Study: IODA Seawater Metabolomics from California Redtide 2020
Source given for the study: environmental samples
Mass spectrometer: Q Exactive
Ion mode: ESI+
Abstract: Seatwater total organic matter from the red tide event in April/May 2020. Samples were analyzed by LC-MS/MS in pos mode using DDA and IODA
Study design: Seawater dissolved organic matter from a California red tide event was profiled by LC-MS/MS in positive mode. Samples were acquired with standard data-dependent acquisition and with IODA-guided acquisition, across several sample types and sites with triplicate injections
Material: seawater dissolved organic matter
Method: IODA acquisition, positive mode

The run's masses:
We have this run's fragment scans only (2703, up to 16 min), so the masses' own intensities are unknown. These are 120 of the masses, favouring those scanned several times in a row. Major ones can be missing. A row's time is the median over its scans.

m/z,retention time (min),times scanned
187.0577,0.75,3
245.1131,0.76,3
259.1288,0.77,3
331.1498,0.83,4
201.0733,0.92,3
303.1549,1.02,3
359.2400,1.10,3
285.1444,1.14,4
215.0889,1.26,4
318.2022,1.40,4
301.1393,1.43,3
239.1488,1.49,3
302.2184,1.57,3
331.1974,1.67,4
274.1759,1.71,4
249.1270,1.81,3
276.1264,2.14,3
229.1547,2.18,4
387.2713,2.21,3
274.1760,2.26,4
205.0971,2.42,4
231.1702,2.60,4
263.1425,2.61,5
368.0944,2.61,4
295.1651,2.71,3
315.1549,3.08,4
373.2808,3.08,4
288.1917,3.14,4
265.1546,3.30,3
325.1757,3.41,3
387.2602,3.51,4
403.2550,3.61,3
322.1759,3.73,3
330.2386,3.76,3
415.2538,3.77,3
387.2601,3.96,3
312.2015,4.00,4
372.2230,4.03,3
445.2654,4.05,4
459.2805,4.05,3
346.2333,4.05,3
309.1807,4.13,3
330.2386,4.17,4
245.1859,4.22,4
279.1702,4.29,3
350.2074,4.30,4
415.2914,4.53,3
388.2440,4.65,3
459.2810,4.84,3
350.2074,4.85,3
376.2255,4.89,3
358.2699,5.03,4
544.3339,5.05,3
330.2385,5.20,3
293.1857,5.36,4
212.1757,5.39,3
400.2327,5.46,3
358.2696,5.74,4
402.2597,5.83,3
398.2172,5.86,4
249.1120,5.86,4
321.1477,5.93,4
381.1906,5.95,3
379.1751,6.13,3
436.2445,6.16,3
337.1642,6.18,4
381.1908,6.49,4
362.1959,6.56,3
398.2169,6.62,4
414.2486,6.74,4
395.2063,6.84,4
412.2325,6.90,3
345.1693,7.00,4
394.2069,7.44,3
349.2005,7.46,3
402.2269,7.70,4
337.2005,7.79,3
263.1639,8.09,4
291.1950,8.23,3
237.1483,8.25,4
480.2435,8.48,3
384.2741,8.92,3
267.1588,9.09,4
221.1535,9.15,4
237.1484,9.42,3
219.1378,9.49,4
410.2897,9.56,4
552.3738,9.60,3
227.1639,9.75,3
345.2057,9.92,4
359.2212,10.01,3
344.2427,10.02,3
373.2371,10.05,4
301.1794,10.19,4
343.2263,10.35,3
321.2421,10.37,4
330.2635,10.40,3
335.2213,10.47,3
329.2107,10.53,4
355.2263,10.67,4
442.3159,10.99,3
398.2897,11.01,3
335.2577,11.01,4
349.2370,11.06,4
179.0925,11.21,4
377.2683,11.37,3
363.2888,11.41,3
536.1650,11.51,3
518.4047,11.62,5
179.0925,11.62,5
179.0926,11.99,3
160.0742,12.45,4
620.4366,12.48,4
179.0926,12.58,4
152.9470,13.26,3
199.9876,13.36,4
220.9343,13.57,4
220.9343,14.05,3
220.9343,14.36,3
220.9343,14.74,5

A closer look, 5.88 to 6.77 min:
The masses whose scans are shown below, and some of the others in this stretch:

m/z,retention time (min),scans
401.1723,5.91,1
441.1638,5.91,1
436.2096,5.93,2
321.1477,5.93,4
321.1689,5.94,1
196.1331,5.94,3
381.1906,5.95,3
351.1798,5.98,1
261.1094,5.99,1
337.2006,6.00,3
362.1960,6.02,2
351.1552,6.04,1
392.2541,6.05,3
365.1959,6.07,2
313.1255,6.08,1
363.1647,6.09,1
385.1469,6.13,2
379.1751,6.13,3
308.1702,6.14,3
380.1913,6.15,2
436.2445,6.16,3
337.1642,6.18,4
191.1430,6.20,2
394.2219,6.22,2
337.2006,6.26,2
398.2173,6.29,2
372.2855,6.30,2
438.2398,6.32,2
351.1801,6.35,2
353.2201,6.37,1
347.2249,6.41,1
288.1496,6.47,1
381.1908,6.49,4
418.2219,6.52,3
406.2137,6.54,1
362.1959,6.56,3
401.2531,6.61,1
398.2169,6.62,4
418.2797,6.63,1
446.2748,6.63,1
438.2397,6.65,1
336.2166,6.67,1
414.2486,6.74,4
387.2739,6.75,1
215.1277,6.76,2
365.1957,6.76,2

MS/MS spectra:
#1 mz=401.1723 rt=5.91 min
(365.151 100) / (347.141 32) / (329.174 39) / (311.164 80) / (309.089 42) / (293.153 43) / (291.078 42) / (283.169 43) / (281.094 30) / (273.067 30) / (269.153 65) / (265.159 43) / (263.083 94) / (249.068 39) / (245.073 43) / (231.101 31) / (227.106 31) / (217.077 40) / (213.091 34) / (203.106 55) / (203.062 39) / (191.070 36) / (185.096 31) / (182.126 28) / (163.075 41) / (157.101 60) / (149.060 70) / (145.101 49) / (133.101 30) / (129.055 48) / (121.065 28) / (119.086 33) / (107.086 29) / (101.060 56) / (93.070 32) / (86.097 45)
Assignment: Mass differences fit 2 H2O to 365.151, 3 H2O to 347.141. Low-mass fragments fit 157.101 C12H13+, 129.055 C6H9O3+, 121.065 C8H9O+, 119.086 C9H11+, 107.086 C8H11+, 101.060 C5H9O2+, 93.070 C7H9+, 86.097 C5H12N+. Possible markers: 86.097 (leucine or isoleucine immonium). Formula: undetermined. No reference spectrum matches.

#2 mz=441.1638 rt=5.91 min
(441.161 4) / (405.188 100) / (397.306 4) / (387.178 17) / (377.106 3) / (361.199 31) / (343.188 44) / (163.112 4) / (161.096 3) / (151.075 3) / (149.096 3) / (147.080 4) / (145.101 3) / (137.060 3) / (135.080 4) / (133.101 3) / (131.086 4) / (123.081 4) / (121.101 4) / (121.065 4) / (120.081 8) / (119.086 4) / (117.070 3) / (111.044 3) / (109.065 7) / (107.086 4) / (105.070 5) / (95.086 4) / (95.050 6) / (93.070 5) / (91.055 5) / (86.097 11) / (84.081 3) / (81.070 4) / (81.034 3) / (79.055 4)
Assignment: Mass differences fit HCl to 405.188, HPO3 to 361.199, H3PO4 to 343.188. Low-mass fragments fit 120.081 C8H10N+, 109.065 C7H9O+, 105.070 C8H9+, 95.050 C6H7O+, 86.097 C5H12N+. Formula: undetermined. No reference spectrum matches.

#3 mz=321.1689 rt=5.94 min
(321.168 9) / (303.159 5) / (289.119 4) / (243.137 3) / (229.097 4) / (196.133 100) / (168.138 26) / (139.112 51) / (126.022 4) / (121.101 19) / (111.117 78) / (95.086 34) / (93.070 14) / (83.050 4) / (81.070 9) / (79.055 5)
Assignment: Ion formula C18H25O5+; adduct and structure open. A better scan would help confirm this.
Peak formulas, by exact mass:
- 79.055 = C6H7+
- 81.070 = C6H9+
- 83.050 = C5H7O+
- 93.070 = C7H9+
- 95.086 = C7H11+
- 111.117 = C8H15+
- 139.112 = C9H15O+
- 303.159 = C18H23O4+
- 321.168 = precursor

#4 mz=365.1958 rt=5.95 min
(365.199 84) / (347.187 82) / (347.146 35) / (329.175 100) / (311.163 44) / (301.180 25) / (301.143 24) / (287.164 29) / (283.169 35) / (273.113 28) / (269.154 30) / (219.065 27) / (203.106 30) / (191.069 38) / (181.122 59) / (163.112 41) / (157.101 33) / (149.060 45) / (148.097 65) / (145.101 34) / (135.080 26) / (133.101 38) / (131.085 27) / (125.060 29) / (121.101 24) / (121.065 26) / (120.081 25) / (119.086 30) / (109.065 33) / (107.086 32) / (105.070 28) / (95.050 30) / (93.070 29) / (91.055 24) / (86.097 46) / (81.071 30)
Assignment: Mass differences fit H2O to 347.187, 2 H2O to 329.175, CH2O2 + H2O to 301.180. Low-mass fragments fit 163.112 C11H15O+, 157.101 C12H13+, 148.097 C6H14NO3+, 125.060 C7H9O2+, 121.065 C8H9O+, 120.081 C8H10N+, 119.086 C9H11+, 109.065 C7H9O+, 107.086 C8H11+, 105.070 C8H9+, 95.050 C6H7O+, 93.070 C7H9+, 91.055 C7H7+, 86.097 C5H12N+. Possible markers: 120.081 (phenylalanine immonium), 91.055 (benzyl or tropylium), 86.097 (leucine or isoleucine immonium). Formula: undetermined. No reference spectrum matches.

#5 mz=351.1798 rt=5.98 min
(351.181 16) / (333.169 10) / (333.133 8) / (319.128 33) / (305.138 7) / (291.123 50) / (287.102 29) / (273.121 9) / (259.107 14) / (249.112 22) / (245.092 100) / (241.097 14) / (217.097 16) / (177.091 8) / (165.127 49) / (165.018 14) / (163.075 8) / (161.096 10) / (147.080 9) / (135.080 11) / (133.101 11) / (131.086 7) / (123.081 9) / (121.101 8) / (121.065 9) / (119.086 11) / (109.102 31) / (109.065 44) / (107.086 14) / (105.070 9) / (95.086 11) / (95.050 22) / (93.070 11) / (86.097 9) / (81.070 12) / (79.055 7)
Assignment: C19H27O6+; most likely C19H26O6 as [M+H]+. No structure assigned.
Peak formulas, by exact mass:
- 79.055 = C6H7+
- 81.070 = C6H9+
- 93.070 = C7H9+
- 95.050 = C6H7O+
- 95.086 = C7H11+
- 105.070 = C8H9+
- 107.086 = C8H11+
- 109.065 = C7H9O+
- 109.102 = C8H13+
- 119.086 = C9H11+
- 121.065 = C8H9O+
- 147.080 = C10H11O+
- 161.096 = C11H13O+
- 163.075 = C10H11O2+
- 165.018 = C8H5O4+
- 165.127 = C11H17O+
- 177.091 = C11H13O2+
- 249.112 = C14H17O4+
- 291.123 = C16H19O5+
- 305.138 = C17H21O5+
- 333.169 = C19H25O5+
- 351.181 = precursor

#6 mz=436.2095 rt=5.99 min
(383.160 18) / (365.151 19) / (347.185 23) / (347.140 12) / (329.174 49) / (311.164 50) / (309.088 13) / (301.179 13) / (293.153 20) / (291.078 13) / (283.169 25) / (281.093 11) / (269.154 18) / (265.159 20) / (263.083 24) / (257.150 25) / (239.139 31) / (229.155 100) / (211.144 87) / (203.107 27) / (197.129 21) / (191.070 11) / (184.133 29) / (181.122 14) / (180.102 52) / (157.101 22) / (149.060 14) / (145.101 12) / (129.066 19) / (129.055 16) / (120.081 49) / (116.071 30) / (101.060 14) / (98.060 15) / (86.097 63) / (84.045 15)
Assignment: Tentative composition C20H35ClNO7+. Another ion of the same compound would help confirm this.
Peak formulas, by exact mass:
- 101.060 = C5H9O2+
- 129.055 = C6H9O3+
- 149.060 = C9H9O2+
- 157.101 = C12H13+
- 180.102 = C10H14NO2+
- 181.122 = C11H17O2+
- 184.133 = C10H18NO2+
- 191.070 = C11H11O3+
- 203.107 = C13H15O2+
- 265.159 = C16H24ClN+•
- 269.154 = C18H21O2+
- 283.169 = C19H23O2+
- 301.179 = C19H25O3+
- 311.164 = C17H26ClNO2+•
- 329.174 = C17H28ClNO3+•
- 347.140 = C20H24ClO3+
- 365.151 = C20H26ClO4+

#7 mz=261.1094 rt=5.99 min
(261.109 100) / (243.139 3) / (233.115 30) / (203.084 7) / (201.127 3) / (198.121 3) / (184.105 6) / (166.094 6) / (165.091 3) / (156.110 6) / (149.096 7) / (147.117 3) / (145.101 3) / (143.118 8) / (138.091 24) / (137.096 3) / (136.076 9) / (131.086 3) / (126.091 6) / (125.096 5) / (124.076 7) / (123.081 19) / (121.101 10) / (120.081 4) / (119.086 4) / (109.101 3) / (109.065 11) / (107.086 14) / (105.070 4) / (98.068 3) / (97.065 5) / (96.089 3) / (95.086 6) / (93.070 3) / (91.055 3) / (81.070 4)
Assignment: Mass differences fit CO to 233.115. Low-mass fragments fit 149.096 C10H13O+, 147.117 C11H15+, 143.118 C7H15N2O+, 138.091 C8H12NO+, 137.096 C9H13O+, 136.076 C8H10NO+, 126.091 C7H12NO+, 125.096 C8H13O+, 124.076 C7H10NO+, 119.086 C9H11+, 109.101 C8H13+, 109.065 C7H9O+, 107.086 C8H11+, 105.070 C8H9+, 97.065 C6H9O+, 95.086 C7H11+, 93.070 C7H9+, 91.055 C7H7+, 81.070 C6H9+. Possible markers: 136.076 (tyrosine immonium). Candidate ion formulas, none certain: C11H13N6O2+, score 0.35. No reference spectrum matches.

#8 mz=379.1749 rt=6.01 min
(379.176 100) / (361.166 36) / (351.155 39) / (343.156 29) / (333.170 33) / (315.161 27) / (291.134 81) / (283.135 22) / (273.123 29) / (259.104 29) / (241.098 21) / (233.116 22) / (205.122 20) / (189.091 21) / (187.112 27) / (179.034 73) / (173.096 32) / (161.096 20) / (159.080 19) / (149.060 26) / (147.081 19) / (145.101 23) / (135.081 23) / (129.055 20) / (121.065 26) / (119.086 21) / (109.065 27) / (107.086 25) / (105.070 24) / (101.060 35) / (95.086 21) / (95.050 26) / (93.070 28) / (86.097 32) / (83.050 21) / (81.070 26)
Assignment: Mass differences fit CH2O2 to 333.170. Low-mass fragments fit 129.055 C6H9O3+, 121.065 C8H9O+, 119.086 C9H11+, 109.065 C7H9O+, 107.086 C8H11+, 105.070 C8H9+, 101.060 C5H9O2+, 95.086 C7H11+, 95.050 C6H7O+, 93.070 C7H9+, 86.097 C5H12N+, 83.050 C5H7O+. Possible markers: 86.097 (leucine or isoleucine immonium). Formula: undetermined. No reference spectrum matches.

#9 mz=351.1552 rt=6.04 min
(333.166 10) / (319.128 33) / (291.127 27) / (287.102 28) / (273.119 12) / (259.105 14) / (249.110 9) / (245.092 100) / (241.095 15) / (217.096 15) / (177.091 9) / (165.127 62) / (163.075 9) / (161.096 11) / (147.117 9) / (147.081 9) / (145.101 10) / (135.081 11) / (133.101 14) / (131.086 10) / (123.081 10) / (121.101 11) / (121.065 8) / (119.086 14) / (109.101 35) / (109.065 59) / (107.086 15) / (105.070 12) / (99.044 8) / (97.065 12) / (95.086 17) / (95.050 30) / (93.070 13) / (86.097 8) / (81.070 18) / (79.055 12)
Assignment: Ion formula C17H23N2O6+; adduct and structure open. A better scan would help confirm this.
Peak formulas, by exact mass:
- 79.055 = C6H7+
- 81.070 = C6H9+
- 86.097 = C5H12N+
- 93.070 = C7H9+
- 95.050 = C6H7O+
- 95.086 = C7H11+
- 97.065 = C6H9O+
- 99.044 = C5H7O2+
- 105.070 = C8H9+
- 107.086 = C8H11+
- 109.065 = C7H9O+
- 109.101 = C8H13+
- 119.086 = C9H11+
- 121.065 = C8H9O+
- 147.081 = C10H11O+
- 147.117 = C11H15+
- 161.096 = C11H13O+
- 163.075 = C10H11O2+
- 165.127 = C11H17O+
- 177.091 = C11H13O2+
- 241.095 = C11H15NO5+•
- 245.092 = C13H13N2O3+
- 259.105 = C11H17NO6+•
- 287.102 = C15H15N2O4+
- 319.128 = C16H19N2O5+

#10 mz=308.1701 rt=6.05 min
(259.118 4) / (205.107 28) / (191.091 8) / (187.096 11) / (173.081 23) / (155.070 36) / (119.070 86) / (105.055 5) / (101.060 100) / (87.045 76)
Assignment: [M+NH4]+ of C13H22O7; best candidate, uncertain: COC(=O)CC(C)OC(=O)CC(C)OC(=O)CC(C)O. Likely class: Carboxylic acids and derivatives.
Ranked candidates for C13H22O7 [M+NH4]+:
- COC(=O)CC(C)OC(=O)CC(C)OC(=O)CC(C)O (0.51)
- other (0.49)
Peak formulas, by exact mass:
- 87.045 = C4H7O2+
- 101.060 = C5H9O2+
- 105.055 = C4H9O3+
- 119.070 = C5H11O3+
- 155.070 = C8H11O3+
- 173.081 = C8H13O4+
- 187.096 = C9H15O4+
- 191.091 = C8H15O5+
- 205.107 = C9H17O5+

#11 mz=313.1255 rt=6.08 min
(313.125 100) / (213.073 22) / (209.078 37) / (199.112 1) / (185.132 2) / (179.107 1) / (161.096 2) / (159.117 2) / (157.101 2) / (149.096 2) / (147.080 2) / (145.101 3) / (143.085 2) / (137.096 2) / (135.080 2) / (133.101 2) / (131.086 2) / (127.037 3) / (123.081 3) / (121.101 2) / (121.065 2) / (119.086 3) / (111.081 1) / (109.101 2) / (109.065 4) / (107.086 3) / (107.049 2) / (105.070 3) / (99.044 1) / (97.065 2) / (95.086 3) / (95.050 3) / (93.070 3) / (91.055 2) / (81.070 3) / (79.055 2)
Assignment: Comes out with scan 10, and the two masses fit one molecule, C13H22O7, as [M+NH4]+ there and [M+Na]+ here. That would make the ion C13H22NaO7+.
Ranked candidates for C13H22O7 [M+Na]+:
- COC(=O)CC(C)OC(=O)CC(C)OC(=O)CC(C)O (0.10)
- other (0.90)
Peak formulas, by exact mass:
- 79.055 = C6H7+
- 81.070 = C6H9+
- 91.055 = C7H7+
- 93.070 = C7H9+
- 95.050 = C6H7O+
- 95.086 = C7H11+
- 97.065 = C6H9O+
- 105.070 = C8H9+
- 107.049 = C7H7O+
- 107.086 = C8H11+
- 109.065 = C7H9O+
- 109.101 = C8H13+
- 119.086 = C9H11+
- 121.065 = C8H9O+
- 127.037 = C4H8NaO3+
- 137.096 = C9H13O+
- 143.085 = C11H11+
- 147.080 = C10H11O+
- 149.096 = C10H13O+
- 157.101 = C12H13+
- 159.117 = C12H15+
- 161.096 = C11H13O+
- 209.078 = C9H14NaO4+
- 213.073 = C8H14NaO5+
- 313.125 = precursor

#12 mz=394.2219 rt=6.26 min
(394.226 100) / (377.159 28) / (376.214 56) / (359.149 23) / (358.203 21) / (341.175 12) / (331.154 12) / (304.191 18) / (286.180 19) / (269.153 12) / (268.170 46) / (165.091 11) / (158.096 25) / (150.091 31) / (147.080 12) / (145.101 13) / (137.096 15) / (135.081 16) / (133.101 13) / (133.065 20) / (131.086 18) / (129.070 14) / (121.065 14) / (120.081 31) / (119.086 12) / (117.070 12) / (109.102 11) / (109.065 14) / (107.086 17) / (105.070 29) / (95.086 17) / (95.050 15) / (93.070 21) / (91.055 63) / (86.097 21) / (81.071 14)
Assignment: Low-mass fragments fit 158.096 C11H12N+, 150.091 C9H12NO+, 137.096 C9H13O+, 129.070 C10H9+, 121.065 C8H9O+, 120.081 C8H10N+, 119.086 C9H11+, 117.070 C9H9+, 109.102 C8H13+, 109.065 C7H9O+, 107.086 C8H11+, 105.070 C8H9+, 95.086 C7H11+, 95.050 C6H7O+, 93.070 C7H9+, 91.055 C7H7+. Possible markers: 120.081 (phenylalanine immonium), 91.055 (benzyl or tropylium). Formula: undetermined. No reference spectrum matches.

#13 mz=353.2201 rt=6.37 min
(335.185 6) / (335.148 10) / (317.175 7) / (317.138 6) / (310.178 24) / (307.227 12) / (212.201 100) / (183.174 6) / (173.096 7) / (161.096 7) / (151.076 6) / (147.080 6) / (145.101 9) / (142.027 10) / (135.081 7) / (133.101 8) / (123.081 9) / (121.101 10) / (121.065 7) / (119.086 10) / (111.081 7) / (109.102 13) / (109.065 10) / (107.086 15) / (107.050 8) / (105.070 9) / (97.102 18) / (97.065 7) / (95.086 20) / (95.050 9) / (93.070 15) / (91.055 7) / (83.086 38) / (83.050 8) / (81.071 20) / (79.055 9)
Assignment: Mass differences fit C2H8NO4P to 212.201. Low-mass fragments fit 151.076 C9H11O2+, 121.065 C8H9O+, 119.086 C9H11+, 111.081 C7H11O+, 109.102 C8H13+, 109.065 C7H9O+, 107.086 C8H11+, 107.050 C7H7O+, 105.070 C8H9+, 97.102 C7H13+, 97.065 C6H9O+, 95.086 C7H11+, 95.050 C6H7O+, 93.070 C7H9+, 91.055 C7H7+, 83.050 C5H7O+. Formula: undetermined. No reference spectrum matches.

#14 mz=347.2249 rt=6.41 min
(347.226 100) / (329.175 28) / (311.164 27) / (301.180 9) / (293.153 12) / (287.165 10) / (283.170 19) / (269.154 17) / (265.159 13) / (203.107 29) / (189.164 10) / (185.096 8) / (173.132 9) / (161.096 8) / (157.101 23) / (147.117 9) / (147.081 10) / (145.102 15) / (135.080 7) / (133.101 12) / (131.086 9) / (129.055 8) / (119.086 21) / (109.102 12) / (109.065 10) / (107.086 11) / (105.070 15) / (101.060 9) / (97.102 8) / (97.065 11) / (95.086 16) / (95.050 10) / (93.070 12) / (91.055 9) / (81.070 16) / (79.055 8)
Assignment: Low-mass fragments fit 173.132 C13H17+, 157.101 C12H13+, 147.117 C11H15+, 129.055 C6H9O3+, 119.086 C9H11+, 109.102 C8H13+, 109.065 C7H9O+, 107.086 C8H11+, 105.070 C8H9+, 101.060 C5H9O2+, 97.102 C7H13+, 97.065 C6H9O+, 95.086 C7H11+, 95.050 C6H7O+, 93.070 C7H9+, 91.055 C7H7+, 81.070 C6H9+. Possible markers: 91.055 (benzyl or tropylium). Formula: undetermined. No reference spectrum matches.

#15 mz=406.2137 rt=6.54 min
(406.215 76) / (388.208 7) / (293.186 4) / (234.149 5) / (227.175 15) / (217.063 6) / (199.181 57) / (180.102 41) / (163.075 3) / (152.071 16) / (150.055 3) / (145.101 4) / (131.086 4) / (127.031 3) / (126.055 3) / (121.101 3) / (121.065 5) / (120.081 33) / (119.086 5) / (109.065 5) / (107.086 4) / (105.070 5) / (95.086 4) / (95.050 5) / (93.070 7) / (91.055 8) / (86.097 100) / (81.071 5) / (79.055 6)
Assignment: Low-mass fragments fit 152.071 C8H10NO2+, 120.081 C8H10N+, 119.086 C9H11+, 93.070 C7H9+, 91.055 C7H7+, 86.097 C5H12N+. Possible markers: 120.081 (phenylalanine immonium), 86.097 (leucine or isoleucine immonium). Formula: undetermined. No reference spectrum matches.

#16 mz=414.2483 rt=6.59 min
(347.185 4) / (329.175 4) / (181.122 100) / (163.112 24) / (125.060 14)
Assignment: C21H36NO7+; most likely C21H32O7 as [M+NH4]+. No structure assigned.
Peak formulas, by exact mass:
- 125.060 = C7H9O2+
- 163.112 = C11H15O+
- 181.122 = C11H17O2+
- 347.185 = C20H27O5+

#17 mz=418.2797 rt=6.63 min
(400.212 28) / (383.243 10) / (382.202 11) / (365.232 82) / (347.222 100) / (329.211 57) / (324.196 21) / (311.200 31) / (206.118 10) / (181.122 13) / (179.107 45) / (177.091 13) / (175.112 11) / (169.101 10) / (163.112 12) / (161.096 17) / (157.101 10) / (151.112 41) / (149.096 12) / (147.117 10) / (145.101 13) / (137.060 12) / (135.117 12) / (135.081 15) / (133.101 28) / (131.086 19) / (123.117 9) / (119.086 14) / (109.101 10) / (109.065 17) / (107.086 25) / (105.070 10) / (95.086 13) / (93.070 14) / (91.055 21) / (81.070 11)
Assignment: Tentative composition C21H40NO7+. Another ion of the same compound would help confirm this.
Peak formulas, by exact mass:
- 81.070 = C6H9+
- 91.055 = C7H7+
- 93.070 = C7H9+
- 95.086 = C7H11+
- 105.070 = C8H9+
- 107.086 = C8H11+
- 109.065 = C7H9O+
- 109.101 = C8H13+
- 119.086 = C9H11+
- 123.117 = C9H15+
- 135.117 = C10H15+
- 137.060 = C8H9O2+
- 147.117 = C11H15+
- 149.096 = C10H13O+
- 151.112 = C10H15O+
- 157.101 = C12H13+
- 161.096 = C11H13O+
- 163.112 = C11H15O+
- 169.101 = C13H13+
- 175.112 = C12H15O+
- 177.091 = C11H13O2+
- 179.107 = C11H15O2+
- 181.122 = C11H17O2+
- 206.118 = C12H16NO2+
- 329.211 = C21H29O3+
- 347.222 = C21H31O4+
- 365.232 = C21H33O5+
- 383.243 = C21H35O6+

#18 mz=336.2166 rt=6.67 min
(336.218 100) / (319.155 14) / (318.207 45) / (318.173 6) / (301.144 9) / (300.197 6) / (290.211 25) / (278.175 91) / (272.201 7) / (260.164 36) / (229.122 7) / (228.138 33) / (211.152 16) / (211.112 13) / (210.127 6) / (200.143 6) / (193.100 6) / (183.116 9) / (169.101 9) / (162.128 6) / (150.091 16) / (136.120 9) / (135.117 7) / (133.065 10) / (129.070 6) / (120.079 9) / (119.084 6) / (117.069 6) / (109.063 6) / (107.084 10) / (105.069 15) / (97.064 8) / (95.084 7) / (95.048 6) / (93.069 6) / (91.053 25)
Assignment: Mass differences fit H2O to 318.207, CH2O2 to 290.211. Candidate ion formulas, none certain: C19H30NO4+, score 0.90. Top candidate: [M+H]+ of C19H29NO4. Under C19H30NO4+: fragment formulas: 318.207 C19H28NO3+, 290.211 C18H28NO2+, 278.175 C16H24NO3+, 272.201 C18H26NO+, 260.164 C16H22NO2+, 200.143 C14H18N+, 169.101 C13H13+, 162.128 C11H16N+, 150.091 C9H12NO+, 135.117 C10H15+, 133.065 C9H9O+, 129.070 C10H9+. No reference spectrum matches.

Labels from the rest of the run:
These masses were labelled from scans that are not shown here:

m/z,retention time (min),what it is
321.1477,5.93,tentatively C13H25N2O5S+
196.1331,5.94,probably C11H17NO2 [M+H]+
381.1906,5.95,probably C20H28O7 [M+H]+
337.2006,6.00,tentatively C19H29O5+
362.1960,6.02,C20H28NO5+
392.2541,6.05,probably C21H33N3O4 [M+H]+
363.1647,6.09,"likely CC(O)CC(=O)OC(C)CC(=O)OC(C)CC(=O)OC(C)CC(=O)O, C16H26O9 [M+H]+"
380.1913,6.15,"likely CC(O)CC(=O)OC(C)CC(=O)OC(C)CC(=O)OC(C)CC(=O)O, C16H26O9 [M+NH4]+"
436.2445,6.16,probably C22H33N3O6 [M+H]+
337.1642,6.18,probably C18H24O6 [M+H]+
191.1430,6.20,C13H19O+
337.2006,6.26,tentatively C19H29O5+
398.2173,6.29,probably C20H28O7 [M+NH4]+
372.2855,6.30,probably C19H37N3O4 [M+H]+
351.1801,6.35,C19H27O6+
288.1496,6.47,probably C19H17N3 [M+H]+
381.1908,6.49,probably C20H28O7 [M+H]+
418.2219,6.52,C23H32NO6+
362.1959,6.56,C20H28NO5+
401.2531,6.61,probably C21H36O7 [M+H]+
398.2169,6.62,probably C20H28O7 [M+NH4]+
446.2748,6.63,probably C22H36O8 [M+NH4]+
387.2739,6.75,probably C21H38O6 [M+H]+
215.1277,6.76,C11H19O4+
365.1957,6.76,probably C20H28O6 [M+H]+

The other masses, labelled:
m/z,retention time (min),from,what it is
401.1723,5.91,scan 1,not assigned
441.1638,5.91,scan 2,not assigned
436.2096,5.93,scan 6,tentatively C20H35ClNO7+
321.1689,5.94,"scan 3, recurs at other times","probably C18H25O5+ (perhaps background, or a peak's tail)"
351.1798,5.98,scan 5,probably C19H26O6 [M+H]+
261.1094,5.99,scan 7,not assigned
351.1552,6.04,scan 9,probably C17H23N2O6+
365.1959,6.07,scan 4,not assigned
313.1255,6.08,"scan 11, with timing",probably [M+Na]+ of the molecule that gives 308.1702 (tentatively COC(=O)CC(C)OC(=O)CC(C)OC(=O)CC(C)O)
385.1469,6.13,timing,probably [M+Na]+ of the molecule that gives 363.1647 (C16H26O9)
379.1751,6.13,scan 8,not assigned
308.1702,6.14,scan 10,"tentatively COC(=O)CC(C)OC(=O)CC(C)OC(=O)CC(C)O, C13H22O7 [M+NH4]+"
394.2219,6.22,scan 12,not assigned
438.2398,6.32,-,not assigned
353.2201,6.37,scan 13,not assigned
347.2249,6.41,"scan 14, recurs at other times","not assigned (perhaps background, or a peak's tail)"
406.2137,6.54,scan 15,not assigned
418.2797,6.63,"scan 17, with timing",probably [M+NH4]+ of the molecule that gives 401.2531 (C21H36O7)
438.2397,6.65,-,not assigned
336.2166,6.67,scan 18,not assigned
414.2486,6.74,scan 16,probably C21H32O7 [M+NH4]+

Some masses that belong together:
- At 6.09 min, 2 masses probably come from one molecule, likely CC(O)CC(=O)OC(C)CC(=O)OC(C)CC(=O)OC(C)CC(=O)O (C16H26O9): 363.1647 [M+H]+ and 385.1469 [M+Na]+.
- At 6.14 min, 2 masses probably come from one molecule, tentatively COC(=O)CC(C)OC(=O)CC(C)OC(=O)CC(C)O (C13H22O7): 308.1702 [M+NH4]+ and 313.1255 [M+Na]+.
- At 6.61 min, 2 masses probably come from one molecule, C21H36O7: 401.2531 [M+H]+ and 418.2797 [M+NH4]+.